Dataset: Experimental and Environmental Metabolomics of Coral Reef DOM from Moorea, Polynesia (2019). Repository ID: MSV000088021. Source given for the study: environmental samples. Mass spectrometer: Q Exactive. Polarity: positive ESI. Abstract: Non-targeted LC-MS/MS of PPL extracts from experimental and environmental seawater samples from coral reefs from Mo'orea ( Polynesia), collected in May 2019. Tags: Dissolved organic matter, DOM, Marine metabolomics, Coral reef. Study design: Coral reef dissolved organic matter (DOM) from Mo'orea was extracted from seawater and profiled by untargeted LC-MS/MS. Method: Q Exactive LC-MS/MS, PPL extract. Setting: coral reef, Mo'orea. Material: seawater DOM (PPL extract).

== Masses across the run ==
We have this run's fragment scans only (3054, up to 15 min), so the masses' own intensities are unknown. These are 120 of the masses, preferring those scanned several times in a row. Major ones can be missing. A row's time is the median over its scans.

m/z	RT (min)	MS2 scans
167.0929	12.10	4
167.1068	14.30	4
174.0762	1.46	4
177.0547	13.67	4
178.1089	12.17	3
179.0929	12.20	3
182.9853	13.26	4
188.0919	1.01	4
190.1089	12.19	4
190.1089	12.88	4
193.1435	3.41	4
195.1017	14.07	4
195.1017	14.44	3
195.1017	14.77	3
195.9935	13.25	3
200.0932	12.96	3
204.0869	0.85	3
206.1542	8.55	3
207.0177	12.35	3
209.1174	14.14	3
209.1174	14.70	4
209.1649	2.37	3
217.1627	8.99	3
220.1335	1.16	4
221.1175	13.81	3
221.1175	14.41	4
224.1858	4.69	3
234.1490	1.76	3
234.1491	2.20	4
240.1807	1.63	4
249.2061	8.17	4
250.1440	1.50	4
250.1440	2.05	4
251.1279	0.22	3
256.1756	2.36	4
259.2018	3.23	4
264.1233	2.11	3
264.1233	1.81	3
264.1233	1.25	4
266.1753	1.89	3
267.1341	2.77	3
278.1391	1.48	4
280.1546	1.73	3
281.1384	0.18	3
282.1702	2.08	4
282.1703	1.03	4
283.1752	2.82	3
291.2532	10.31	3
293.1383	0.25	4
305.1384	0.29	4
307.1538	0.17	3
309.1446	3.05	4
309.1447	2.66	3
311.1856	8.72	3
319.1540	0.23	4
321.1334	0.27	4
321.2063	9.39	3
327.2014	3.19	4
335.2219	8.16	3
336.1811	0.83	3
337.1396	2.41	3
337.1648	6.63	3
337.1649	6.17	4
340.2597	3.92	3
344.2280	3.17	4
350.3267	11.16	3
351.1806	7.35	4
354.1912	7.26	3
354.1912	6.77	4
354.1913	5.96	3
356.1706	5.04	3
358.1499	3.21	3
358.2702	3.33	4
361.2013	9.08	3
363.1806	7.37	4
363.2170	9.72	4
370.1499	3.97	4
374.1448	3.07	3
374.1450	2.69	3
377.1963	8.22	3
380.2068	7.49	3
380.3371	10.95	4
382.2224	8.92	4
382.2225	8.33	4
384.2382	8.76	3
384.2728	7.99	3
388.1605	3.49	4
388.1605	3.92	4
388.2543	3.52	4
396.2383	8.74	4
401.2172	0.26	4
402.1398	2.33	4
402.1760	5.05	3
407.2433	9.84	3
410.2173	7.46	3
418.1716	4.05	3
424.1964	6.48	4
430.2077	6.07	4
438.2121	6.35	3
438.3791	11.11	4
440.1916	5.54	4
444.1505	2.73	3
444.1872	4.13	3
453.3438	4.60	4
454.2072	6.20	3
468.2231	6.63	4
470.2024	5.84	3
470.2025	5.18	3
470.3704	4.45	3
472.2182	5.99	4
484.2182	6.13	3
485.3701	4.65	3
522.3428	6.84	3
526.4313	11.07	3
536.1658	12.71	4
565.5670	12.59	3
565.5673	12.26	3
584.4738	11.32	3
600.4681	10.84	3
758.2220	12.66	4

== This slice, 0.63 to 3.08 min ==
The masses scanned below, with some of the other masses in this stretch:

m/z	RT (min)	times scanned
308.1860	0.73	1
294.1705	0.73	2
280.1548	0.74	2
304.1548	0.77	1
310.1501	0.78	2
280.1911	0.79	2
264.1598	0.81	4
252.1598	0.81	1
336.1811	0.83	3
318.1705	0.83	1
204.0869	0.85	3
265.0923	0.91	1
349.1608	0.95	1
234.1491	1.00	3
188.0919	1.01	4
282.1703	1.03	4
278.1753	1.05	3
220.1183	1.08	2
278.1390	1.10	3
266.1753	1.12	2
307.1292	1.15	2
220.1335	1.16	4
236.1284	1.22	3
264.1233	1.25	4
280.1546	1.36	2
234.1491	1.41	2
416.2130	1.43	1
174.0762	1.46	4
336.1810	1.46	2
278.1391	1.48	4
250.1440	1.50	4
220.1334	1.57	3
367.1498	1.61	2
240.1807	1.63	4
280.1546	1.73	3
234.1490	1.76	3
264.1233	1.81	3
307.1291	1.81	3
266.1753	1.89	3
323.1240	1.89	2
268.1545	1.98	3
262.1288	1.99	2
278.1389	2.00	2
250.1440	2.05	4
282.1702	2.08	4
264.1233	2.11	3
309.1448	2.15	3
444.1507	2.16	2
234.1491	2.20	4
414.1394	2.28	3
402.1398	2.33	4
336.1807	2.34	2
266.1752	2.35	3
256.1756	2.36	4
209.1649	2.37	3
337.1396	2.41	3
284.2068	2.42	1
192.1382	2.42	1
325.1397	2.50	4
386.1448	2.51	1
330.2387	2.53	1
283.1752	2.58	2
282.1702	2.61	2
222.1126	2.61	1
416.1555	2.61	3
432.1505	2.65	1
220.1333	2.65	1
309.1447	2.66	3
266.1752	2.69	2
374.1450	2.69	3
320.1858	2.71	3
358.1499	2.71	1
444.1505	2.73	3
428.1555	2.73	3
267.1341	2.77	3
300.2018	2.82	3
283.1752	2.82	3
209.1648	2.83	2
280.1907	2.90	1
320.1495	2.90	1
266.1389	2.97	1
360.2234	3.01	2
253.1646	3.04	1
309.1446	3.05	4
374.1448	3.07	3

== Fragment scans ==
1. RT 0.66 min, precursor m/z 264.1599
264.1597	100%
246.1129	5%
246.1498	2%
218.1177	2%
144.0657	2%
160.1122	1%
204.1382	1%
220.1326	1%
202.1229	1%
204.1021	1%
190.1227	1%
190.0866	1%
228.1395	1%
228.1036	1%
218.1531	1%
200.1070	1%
Composition C15H22NO3+; not identified further. (p = 0.95).
Annotated peaks:
264.1597: C15H22NO3+ precursor
246.1498: C15H20NO2+
228.1395: C15H18NO+
220.1326: C13H18NO2+
218.1177: C13H16NO2+
204.1382: C13H18NO+
204.1021: C12H14NO2+
202.1229: C13H16NO+
200.1070: C13H14NO+
190.1227: C12H16NO+
190.0866: C11H12NO2+
160.1122: C11H14N+
144.0657: C6H10NO3+

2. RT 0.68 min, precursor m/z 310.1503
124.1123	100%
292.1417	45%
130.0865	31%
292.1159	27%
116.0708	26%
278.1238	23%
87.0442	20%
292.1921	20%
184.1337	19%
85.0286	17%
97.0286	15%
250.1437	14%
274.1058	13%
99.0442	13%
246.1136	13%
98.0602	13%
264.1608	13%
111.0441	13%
Ion C12H24NO8+, likely [M+H]+ of C12H23NO8; structure open. (p = 0.90).
Annotated peaks:
278.1238: C11H20NO7+
274.1058: C12H18O7+•
184.1337: C10H18NO2+
130.0865: C6H12NO2+
124.1123: C8H14N+
116.0708: C5H10NO2+
111.0441: C6H7O2+
99.0442: C5H7O2+
98.0602: C5H8NO+
97.0286: C5H5O2+
87.0442: C4H7O2+
85.0286: C4H5O2+

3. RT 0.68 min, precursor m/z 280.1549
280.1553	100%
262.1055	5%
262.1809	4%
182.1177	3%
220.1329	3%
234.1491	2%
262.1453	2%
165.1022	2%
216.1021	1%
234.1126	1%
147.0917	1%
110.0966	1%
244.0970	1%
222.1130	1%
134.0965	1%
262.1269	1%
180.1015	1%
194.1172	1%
Composition C15H22NO4+; not identified further. A better scan would help confirm this. (p = 0.91).
Annotated peaks:
280.1553: C15H22NO4+ precursor
234.1491: C14H20NO2+
234.1126: C13H16NO3+
222.1130: C12H16NO3+
220.1329: C13H18NO2+
216.1021: C13H14NO2+
194.1172: C11H16NO2+
182.1177: C10H16NO2+
180.1015: C10H14NO2+
134.0965: C9H12N+
110.0966: C7H12N+

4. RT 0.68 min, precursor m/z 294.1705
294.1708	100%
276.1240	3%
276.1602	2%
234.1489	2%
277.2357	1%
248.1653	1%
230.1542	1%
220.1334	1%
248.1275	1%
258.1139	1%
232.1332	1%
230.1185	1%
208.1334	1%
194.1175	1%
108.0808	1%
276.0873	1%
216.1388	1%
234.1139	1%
Composition C16H24NO4+; not identified further. (p = 0.96).
Annotated peaks:
294.1708: C16H24NO4+ precursor
276.1602: C16H22NO3+
248.1653: C15H22NO2+
248.1275: C14H18NO3+
234.1489: C14H20NO2+
232.1332: C14H18NO2+
230.1542: C15H20NO+
230.1185: C14H16NO2+
220.1334: C13H18NO2+
216.1388: C14H18NO+
208.1334: C12H18NO2+
194.1175: C11H16NO2+
108.0808: C7H10N+

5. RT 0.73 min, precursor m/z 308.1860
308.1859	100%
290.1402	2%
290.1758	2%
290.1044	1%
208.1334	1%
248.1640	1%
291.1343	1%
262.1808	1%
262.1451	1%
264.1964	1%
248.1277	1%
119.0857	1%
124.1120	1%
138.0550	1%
Tentative composition C17H26NO4+. A better scan would help confirm this. (p = 0.82).
Annotated peaks:
308.1859: C17H26NO4+ precursor
290.1758: C17H24NO3+
264.1964: C16H26NO2+
262.1808: C16H24NO2+
262.1451: C15H20NO3+
248.1640: C15H22NO2+
248.1277: C14H18NO3+
208.1334: C12H18NO2+
138.0550: C7H8NO2+
124.1120: C8H14N+
119.0857: C9H11+

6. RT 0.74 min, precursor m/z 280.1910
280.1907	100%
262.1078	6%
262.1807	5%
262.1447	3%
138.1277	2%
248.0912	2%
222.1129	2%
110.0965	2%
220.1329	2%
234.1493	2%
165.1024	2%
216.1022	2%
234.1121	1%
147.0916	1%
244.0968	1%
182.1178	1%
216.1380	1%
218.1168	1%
Tentative composition C16H26NO3+. A better scan would help confirm this. (p = 0.79).
Annotated peaks:
280.1907: C16H26NO3+ precursor
262.1807: C16H24NO2+
234.1493: C14H20NO2+
222.1129: C12H16NO3+
220.1329: C13H18NO2+
218.1168: C13H16NO2+
216.1380: C14H18NO+
182.1178: C10H16NO2+
138.1277: C9H16N+
110.0965: C7H12N+

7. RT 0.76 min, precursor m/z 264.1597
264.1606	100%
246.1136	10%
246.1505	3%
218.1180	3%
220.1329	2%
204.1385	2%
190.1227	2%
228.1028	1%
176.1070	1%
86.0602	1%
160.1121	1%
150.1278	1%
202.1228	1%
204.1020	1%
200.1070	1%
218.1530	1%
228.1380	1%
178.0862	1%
Composition C15H22NO3+; not identified further.

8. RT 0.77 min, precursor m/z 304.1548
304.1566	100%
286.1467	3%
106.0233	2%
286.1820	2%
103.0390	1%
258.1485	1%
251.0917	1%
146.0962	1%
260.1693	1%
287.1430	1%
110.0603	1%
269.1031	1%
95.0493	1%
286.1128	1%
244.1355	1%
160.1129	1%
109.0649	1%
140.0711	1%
Neutral losses: CH2O2 to 258.1485. Small ions: 146.0962 C10H12N+, 140.0711 C7H10NO2+, 110.0603 C6H8NO+, 109.0649 C7H9O+, 103.0390 C4H7O3+, 95.0493 C6H7O+.

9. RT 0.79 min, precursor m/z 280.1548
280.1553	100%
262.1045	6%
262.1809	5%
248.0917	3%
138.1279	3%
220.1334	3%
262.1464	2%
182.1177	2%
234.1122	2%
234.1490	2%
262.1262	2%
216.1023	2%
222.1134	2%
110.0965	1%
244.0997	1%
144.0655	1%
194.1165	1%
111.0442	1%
Composition C15H22NO4+; not identified further. A better scan would help confirm this. (p = 0.90).
Annotated peaks:
280.1553: C15H22NO4+ precursor
234.1490: C14H20NO2+
234.1122: C13H16NO3+
222.1134: C12H16NO3+
220.1334: C13H18NO2+
216.1023: C13H14NO2+
182.1177: C10H16NO2+
144.0655: C6H10NO3+
138.1279: C9H16N+
111.0442: C6H7O2+
110.0965: C7H12N+

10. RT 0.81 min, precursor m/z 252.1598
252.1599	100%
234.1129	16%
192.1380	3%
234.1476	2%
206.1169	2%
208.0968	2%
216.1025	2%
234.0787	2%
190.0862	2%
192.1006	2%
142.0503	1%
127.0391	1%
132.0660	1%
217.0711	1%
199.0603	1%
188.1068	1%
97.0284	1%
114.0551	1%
Tentative composition C14H22NO3+.

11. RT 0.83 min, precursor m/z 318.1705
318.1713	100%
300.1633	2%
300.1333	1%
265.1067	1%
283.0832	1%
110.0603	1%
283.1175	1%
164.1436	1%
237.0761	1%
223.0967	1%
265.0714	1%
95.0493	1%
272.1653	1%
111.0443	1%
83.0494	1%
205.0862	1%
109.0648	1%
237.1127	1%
Tentative composition C18H24NO4+. (p = 0.60).
Annotated peaks:
318.1713: C18H24NO4+ precursor
272.1653: C17H22NO2+
237.1127: C13H17O4+
223.0967: C12H15O4+
205.0862: C12H13O3+
164.1436: C11H18N+
111.0443: C6H7O2+
110.0603: C6H8NO+
109.0648: C7H9O+
95.0493: C6H7O+
83.0494: C5H7O+

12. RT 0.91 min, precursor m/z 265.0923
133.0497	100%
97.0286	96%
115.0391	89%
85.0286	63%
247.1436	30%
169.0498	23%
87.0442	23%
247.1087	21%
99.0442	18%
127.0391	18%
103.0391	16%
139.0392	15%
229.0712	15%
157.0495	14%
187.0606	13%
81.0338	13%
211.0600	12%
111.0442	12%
Composition C10H17O8+; not identified further. (p = 0.99).
Annotated peaks:
229.0712: C10H13O6+
211.0600: C10H11O5+
187.0606: C8H11O5+
169.0498: C8H9O4+
157.0495: C7H9O4+
139.0392: C7H7O3+
133.0497: C5H9O4+
127.0391: C6H7O3+
115.0391: C5H7O3+
111.0442: C6H7O2+
103.0391: C4H7O3+
99.0442: C5H7O2+
97.0286: C5H5O2+
87.0442: C4H7O2+
85.0286: C4H5O2+
81.0338: C5H5O+

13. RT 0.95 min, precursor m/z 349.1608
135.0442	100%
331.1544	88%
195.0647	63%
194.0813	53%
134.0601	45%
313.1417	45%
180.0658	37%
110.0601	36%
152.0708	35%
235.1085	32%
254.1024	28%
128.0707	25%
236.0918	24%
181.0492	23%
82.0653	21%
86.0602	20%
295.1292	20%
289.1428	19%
Ion C14H25N2O8+, likely [M+H]+ of C14H24N2O8; structure open. (p = 0.90).
Annotated peaks:
295.1292: C14H19N2O5+
254.1024: C12H16NO5+
236.0918: C12H14NO4+
235.1085: C12H15N2O3+
181.0492: C9H9O4+
180.0658: C9H10NO3+
152.0708: C8H10NO2+
135.0442: C8H7O2+
134.0601: C8H8NO+
128.0707: C6H10NO2+
110.0601: C6H8NO+
86.0602: C4H8NO+
82.0653: C5H8N+

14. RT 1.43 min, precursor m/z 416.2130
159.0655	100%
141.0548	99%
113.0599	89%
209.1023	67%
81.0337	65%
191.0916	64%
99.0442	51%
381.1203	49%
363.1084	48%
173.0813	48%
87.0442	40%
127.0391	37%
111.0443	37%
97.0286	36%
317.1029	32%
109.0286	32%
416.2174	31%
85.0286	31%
Ion C16H34NO11+, likely [M+NH4]+ of C16H30O11; structure open. (p = 1.00). Class: Organooxygen compounds.
Annotated peaks:
416.2174: C16H34NO11+ precursor
209.1023: C8H17O6+
191.0916: C8H15O5+
173.0813: C8H13O4+
159.0655: C7H11O4+
141.0548: C7H9O3+
127.0391: C6H7O3+
113.0599: C6H9O2+
111.0443: C6H7O2+
109.0286: C6H5O2+
99.0442: C5H7O2+
97.0286: C5H5O2+
87.0442: C4H7O2+
85.0286: C4H5O2+
81.0337: C5H5O+

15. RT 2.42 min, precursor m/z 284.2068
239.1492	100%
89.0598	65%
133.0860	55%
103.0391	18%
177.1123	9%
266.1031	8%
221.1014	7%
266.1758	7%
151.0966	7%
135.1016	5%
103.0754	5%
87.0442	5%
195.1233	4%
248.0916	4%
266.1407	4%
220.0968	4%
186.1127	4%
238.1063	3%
Ion C12H30NO6+, likely [M+NH4]+ of C12H26O6; structure open. (p = 0.91). Class: Organooxygen compounds.
Candidates for C12H26O6 [M+NH4]+, with the chance of each:
3,6,9,12,15-Pentaoxaheptadecan-1-ol, CCOCCOCCOCCOCCOCCO 41%
other 59%
Annotated peaks:
239.1492: C10H23O6+
195.1233: C8H19O5+
151.0966: C6H15O4+
135.1016: C6H15O3+
133.0860: C6H13O3+
103.0754: C5H11O2+
103.0391: C4H7O3+
89.0598: C4H9O2+
87.0442: C4H7O2+

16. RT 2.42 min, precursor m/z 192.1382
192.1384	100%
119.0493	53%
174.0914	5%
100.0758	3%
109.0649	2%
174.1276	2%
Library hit: DEET; C12H17NO; [M+H]+; CCN(CC)C(=O)c1cccc(C)c1. Class: Benzene and substituted derivatives.
Annotated peaks:
192.1384: C12H18NO+ precursor
119.0493: C8H7O+ (piece *C(=O)c1cccc(C)c1)
109.0649: C7H9O+
100.0758: C5H10NO+ (piece *C(=O)N(CC)CC)

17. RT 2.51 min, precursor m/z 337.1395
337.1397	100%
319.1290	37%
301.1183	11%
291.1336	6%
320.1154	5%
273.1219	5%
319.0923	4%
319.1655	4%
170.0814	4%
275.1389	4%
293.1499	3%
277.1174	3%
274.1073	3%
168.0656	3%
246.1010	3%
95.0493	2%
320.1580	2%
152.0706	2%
Ion C16H21N2O6+, likely [M+H]+ of C16H20N2O6; structure open. (p = 0.78).
Annotated peaks:
337.1397: C16H21N2O6+ precursor
319.1290: C16H19N2O5+
301.1183: C16H17N2O4+
293.1499: C15H21N2O4+
291.1336: C15H19N2O4+
275.1389: C15H19N2O3+
274.1073: C15H16NO4+
273.1219: C12H19NO6+•
170.0814: C8H12NO3+
168.0656: C8H10NO3+
152.0706: C8H10NO2+
95.0493: C6H7O+

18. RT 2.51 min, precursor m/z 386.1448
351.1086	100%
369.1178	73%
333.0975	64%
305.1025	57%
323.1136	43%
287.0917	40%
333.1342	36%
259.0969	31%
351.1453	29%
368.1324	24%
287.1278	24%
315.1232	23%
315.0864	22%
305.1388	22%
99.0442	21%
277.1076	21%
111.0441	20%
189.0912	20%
Composition C17H24NO9+; not identified further. (p = 1.00).
Annotated peaks:
369.1178: C17H21O9+
351.1086: C17H19O8+
333.0975: C17H17O7+
323.1136: C16H19O7+
315.0864: C17H15O6+
305.1025: C16H17O6+
287.0917: C16H15O5+
277.1076: C15H17O5+
259.0969: C15H15O4+
189.0912: C12H13O2+
111.0441: C6H7O2+
99.0442: C5H7O2+

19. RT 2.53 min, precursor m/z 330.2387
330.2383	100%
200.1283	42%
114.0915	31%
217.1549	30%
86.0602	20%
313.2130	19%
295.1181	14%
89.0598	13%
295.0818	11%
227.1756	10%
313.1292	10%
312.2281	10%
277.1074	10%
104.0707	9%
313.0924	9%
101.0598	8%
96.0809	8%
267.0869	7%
Ion C16H32N3O4+, likely [M+H]+ of C16H31N3O4; structure open. (p = 1.00).
Candidates for C16H31N3O4 [M+H]+, with the chance of each:
NCCCCCC(=O)NCCCCCC(=O)NCCCC(=O)O (in silico) 10%
other 90%
Annotated peaks:
330.2383: C16H32N3O4+ precursor
313.2130: C16H29N2O4+
312.2281: C16H30N3O3+
227.1756: C12H23N2O2+
217.1549: C10H21N2O3+
200.1283: C10H18NO3+
114.0915: C6H12NO+
104.0707: C4H10NO2+
101.0598: C5H9O2+
96.0809: C6H10N+
86.0602: C4H8NO+

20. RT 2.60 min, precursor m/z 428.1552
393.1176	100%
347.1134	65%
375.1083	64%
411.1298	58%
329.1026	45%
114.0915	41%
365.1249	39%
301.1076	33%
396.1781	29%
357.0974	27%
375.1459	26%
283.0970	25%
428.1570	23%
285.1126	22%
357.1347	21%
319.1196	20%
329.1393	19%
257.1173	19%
Composition C19H26NO10+; not identified further. (p = 0.99).
Annotated peaks:
428.1570: C19H26NO10+ precursor
411.1298: C19H23O10+
393.1176: C19H21O9+
375.1083: C19H19O8+
365.1249: C18H21O8+
357.0974: C19H17O7+
347.1134: C18H19O7+
329.1026: C18H17O6+
301.1076: C17H17O5+
285.1126: C17H17O4+
283.0970: C17H15O4+
257.1173: C16H17O3+

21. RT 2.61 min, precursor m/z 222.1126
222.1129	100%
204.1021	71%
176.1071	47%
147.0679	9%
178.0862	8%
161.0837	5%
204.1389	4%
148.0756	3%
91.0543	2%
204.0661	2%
Ion C12H16NO3+, likely [M+H]+ of C12H15NO3; structure open. (p = 0.92).
Annotated peaks:
222.1129: C12H16NO3+ precursor
204.1021: C12H14NO2+
178.0862: C10H12NO2+
176.1071: C11H14NO+
147.0679: C9H9NO+•

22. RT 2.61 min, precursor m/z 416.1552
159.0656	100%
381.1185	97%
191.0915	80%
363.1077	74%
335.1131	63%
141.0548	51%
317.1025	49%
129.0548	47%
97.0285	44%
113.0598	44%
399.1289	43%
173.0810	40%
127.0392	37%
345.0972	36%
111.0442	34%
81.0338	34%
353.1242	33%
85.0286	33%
Composition C18H26NO10+; not identified further. (p = 0.99).
Annotated peaks:
399.1289: C18H23O10+
381.1185: C18H21O9+
363.1077: C18H19O8+
353.1242: C17H21O8+
345.0972: C18H17O7+
335.1131: C17H19O7+
317.1025: C17H17O6+
191.0915: C8H15O5+
173.0810: C8H13O4+
159.0656: C7H11O4+
141.0548: C7H9O3+
129.0548: C6H9O3+
127.0392: C6H7O3+
113.0598: C6H9O2+
111.0442: C6H7O2+
97.0285: C5H5O2+
85.0286: C4H5O2+
81.0338: C5H5O+

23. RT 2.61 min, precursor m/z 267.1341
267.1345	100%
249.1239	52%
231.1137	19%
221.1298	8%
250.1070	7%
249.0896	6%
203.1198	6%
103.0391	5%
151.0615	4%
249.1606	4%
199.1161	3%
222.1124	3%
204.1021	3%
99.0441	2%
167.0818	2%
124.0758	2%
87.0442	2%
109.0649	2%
Ion C13H19N2O4+, likely [M+H]+ of C13H18N2O4; structure open. (p = 0.77).
Annotated peaks:
267.1345: C13H19N2O4+ precursor
250.1070: C13H16NO4+
249.1239: C13H17N2O3+
231.1137: C13H15N2O2+
222.1124: C12H16NO3+
204.1021: C12H14NO2+
167.0818: C8H11N2O2+
124.0758: C7H10NO+
109.0649: C7H9O+
103.0391: C4H7O3+
99.0441: C5H7O2+
87.0442: C4H7O2+

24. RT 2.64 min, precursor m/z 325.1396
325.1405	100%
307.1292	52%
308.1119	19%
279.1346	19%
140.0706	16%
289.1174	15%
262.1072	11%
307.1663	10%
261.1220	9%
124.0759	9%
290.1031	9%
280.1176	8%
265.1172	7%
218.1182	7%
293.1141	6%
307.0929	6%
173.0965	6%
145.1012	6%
Composition C15H21N2O6+; not identified further. (p = 0.99).
Annotated peaks:
325.1405: C15H21N2O6+ precursor
307.1292: C15H19N2O5+
293.1141: C14H17N2O5+
290.1031: C15H16NO5+
280.1176: C14H18NO5+
279.1346: C14H19N2O4+
262.1072: C14H16NO4+
218.1182: C13H16NO2+
173.0965: C12H13O+
145.1012: C11H13+
140.0706: C7H10NO2+
124.0759: C7H10NO+

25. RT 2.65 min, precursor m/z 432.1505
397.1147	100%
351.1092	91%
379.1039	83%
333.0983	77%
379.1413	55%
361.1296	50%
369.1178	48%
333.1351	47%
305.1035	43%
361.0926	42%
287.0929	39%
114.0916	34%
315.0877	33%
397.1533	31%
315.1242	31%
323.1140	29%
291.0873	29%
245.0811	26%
Composition C18H26NO11+; not identified further. (p = 0.95).
Annotated peaks:
397.1147: C18H21O10+
379.1039: C18H19O9+
369.1178: C17H21O9+
361.0926: C18H17O8+
333.0983: C17H17O7+
323.1140: C16H19O7+
315.0877: C17H15O6+
291.0873: C15H15O6+

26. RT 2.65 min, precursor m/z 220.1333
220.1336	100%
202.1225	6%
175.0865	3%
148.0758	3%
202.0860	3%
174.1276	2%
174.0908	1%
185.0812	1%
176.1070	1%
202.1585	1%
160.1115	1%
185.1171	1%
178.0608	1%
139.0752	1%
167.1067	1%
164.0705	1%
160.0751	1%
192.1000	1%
Composition C13H18NO2+; not identified further. (p = 0.94).
Candidates for C13H17NO2 [M+H]+, with the chance of each:
1-[4-(4-hydroxypiperidin-1-yl)phenyl]ethanone, CC(=O)c1ccc(N2CCC(O)CC2)cc1 14%
other 86%
Annotated peaks:
220.1336: C13H18NO2+ precursor
202.1225: C13H16NO+
176.1070: C11H14NO+
174.1276: C12H16N+
174.0908: C11H12NO+
167.1067: C10H15O2+
164.0705: C9H10NO2+
160.1115: C11H14N+
160.0751: C10H10NO+
148.0758: C9H10NO+
139.0752: C8H11O2+

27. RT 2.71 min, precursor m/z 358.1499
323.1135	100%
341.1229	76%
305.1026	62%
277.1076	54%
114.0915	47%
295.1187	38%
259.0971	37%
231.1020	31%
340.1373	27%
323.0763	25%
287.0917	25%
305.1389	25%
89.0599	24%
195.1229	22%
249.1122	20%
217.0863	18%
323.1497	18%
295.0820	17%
Composition C16H24NO8+; not identified further. (p = 1.00).
Annotated peaks:
341.1229: C16H21O8+
323.1135: C16H19O7+
305.1026: C16H17O6+
295.1187: C15H19O6+
295.0820: C14H15O7+
287.0917: C16H15O5+
277.1076: C15H17O5+
259.0971: C15H15O4+
249.1122: C14H17O4+
231.1020: C14H15O3+
217.0863: C13H13O3+
195.1229: C8H19O5+
89.0599: C4H9O2+

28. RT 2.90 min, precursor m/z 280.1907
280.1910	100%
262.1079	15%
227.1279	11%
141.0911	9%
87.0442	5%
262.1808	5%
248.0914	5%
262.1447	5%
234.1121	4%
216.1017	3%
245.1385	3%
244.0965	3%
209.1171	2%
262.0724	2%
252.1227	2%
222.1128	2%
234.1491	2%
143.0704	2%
Tentative composition C16H26NO3+.

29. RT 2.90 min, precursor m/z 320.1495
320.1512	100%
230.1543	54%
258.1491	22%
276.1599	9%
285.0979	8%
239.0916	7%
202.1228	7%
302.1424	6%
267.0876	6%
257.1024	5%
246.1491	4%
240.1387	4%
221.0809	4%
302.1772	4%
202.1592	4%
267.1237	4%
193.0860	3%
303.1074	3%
Ion C17H22NO5+, likely [M+H]+ of C17H21NO5; structure open. (p = 0.86).
Annotated peaks:
320.1512: C17H22NO5+ precursor
276.1599: C16H22NO3+
267.1237: C14H19O5+
258.1491: C16H20NO2+
246.1491: C15H20NO2+
240.1387: C16H18NO+
239.0916: C12H15O5+
230.1543: C15H20NO+
221.0809: C12H13O4+
202.1592: C14H20N+
202.1228: C13H16NO+
193.0860: C11H13O3+

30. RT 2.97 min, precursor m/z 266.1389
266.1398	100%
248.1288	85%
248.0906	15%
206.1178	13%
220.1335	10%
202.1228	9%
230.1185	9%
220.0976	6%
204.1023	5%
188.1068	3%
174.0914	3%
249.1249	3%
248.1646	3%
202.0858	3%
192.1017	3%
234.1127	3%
Likely calcium adduct ion: CaC11H25NO2Na+. (p = 0.70)

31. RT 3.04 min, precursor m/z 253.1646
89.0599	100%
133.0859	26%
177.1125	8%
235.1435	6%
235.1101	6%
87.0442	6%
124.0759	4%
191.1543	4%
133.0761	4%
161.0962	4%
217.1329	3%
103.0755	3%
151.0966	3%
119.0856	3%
Ion C11H25O6+, likely [M+H]+ of C11H24O6; structure open. (p = 0.97). Class: Organooxygen compounds.
Annotated peaks:
177.1125: C8H17O4+
133.0859: C6H13O3+
89.0599: C4H9O2+
87.0442: C4H7O2+

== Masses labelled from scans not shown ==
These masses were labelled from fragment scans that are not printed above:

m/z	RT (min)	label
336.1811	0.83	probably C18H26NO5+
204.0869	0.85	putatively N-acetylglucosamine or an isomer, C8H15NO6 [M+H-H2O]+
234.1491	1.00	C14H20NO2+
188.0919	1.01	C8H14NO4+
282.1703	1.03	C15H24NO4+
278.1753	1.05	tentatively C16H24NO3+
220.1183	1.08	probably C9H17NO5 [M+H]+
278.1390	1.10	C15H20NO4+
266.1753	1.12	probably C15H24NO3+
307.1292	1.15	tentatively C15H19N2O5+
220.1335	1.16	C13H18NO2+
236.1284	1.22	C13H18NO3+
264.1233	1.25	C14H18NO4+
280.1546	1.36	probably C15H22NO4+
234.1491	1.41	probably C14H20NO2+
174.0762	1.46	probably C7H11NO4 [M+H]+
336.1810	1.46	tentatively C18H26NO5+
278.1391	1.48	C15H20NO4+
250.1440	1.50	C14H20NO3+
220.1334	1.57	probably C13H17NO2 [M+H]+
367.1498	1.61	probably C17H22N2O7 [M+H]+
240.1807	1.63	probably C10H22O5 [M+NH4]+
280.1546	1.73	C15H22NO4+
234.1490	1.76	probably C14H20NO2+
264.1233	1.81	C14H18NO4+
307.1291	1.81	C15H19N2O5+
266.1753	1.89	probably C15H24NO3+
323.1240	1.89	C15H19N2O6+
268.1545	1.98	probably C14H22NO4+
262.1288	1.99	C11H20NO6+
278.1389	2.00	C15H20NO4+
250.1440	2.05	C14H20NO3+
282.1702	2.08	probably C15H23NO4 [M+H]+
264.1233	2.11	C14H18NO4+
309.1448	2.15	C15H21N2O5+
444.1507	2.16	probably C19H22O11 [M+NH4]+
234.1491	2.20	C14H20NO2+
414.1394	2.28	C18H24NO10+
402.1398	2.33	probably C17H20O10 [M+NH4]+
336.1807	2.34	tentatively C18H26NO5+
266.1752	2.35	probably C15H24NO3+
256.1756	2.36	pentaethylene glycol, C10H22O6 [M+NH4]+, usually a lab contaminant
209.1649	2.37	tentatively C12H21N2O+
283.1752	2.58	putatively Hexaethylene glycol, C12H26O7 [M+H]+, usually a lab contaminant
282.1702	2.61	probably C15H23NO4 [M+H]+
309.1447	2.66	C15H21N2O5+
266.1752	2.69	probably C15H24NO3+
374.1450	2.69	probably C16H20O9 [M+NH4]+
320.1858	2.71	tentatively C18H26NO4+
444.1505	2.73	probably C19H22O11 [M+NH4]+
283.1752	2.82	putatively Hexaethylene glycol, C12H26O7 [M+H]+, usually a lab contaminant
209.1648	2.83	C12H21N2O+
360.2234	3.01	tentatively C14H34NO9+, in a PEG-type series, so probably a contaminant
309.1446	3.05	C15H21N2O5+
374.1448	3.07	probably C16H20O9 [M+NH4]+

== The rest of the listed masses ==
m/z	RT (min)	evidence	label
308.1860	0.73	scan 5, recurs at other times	tentatively C17H26NO4+ (perhaps background, or a peak's tail)
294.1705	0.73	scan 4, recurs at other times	C16H24NO4+ (perhaps background, or a peak's tail)
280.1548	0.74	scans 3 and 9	probably C15H22NO4+
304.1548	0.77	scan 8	no label
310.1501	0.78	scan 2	probably C12H23NO8 [M+H]+
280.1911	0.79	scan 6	tentatively C16H26NO3+
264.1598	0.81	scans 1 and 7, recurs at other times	C15H22NO3+ (perhaps background, or a peak's tail)
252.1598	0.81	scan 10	tentatively C14H22NO3+
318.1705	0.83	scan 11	tentatively C18H24NO4+
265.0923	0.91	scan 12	C10H17O8+
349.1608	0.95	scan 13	probably C14H24N2O8 [M+H]+
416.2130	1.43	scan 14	probably C16H30O11 [M+NH4]+
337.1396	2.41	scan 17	probably C16H20N2O6 [M+H]+
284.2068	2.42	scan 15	probably C12H26O6 [M+NH4]+
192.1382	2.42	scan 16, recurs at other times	putatively DEET, C12H17NO [M+H]+ (perhaps background, or a peak's tail)
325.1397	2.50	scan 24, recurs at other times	C15H21N2O6+ (perhaps background, or a peak's tail)
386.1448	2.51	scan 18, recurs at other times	C17H24NO9+ (perhaps background, or a peak's tail)
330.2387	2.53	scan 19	probably C16H31N3O4 [M+H]+
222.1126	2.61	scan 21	probably C12H15NO3 [M+H]+
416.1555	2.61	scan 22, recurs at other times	C18H26NO10+ (perhaps background, or a peak's tail)
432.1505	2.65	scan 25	C18H26NO11+
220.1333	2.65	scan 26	C13H18NO2+
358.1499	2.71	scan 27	C16H24NO8+
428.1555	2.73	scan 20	C19H26NO10+
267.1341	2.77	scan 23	probably C13H18N2O4 [M+H]+
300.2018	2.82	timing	probably [M+NH4]+ of the molecule that gives 283.1752 (putatively Hexaethylene glycol), usually a lab contaminant
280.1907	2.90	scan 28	tentatively C16H26NO3+
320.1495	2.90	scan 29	probably C17H21NO5 [M+H]+
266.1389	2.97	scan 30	probably a calcium adduct ion
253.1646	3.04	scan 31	probably C11H24O6 [M+H]+

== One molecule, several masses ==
- At 2.82 min, 2 masses probably come from one molecule, putatively Hexaethylene glycol (C12H26O7), usually a lab contaminant: 283.1752 [M+H]+ and 300.2018 [M+NH4]+.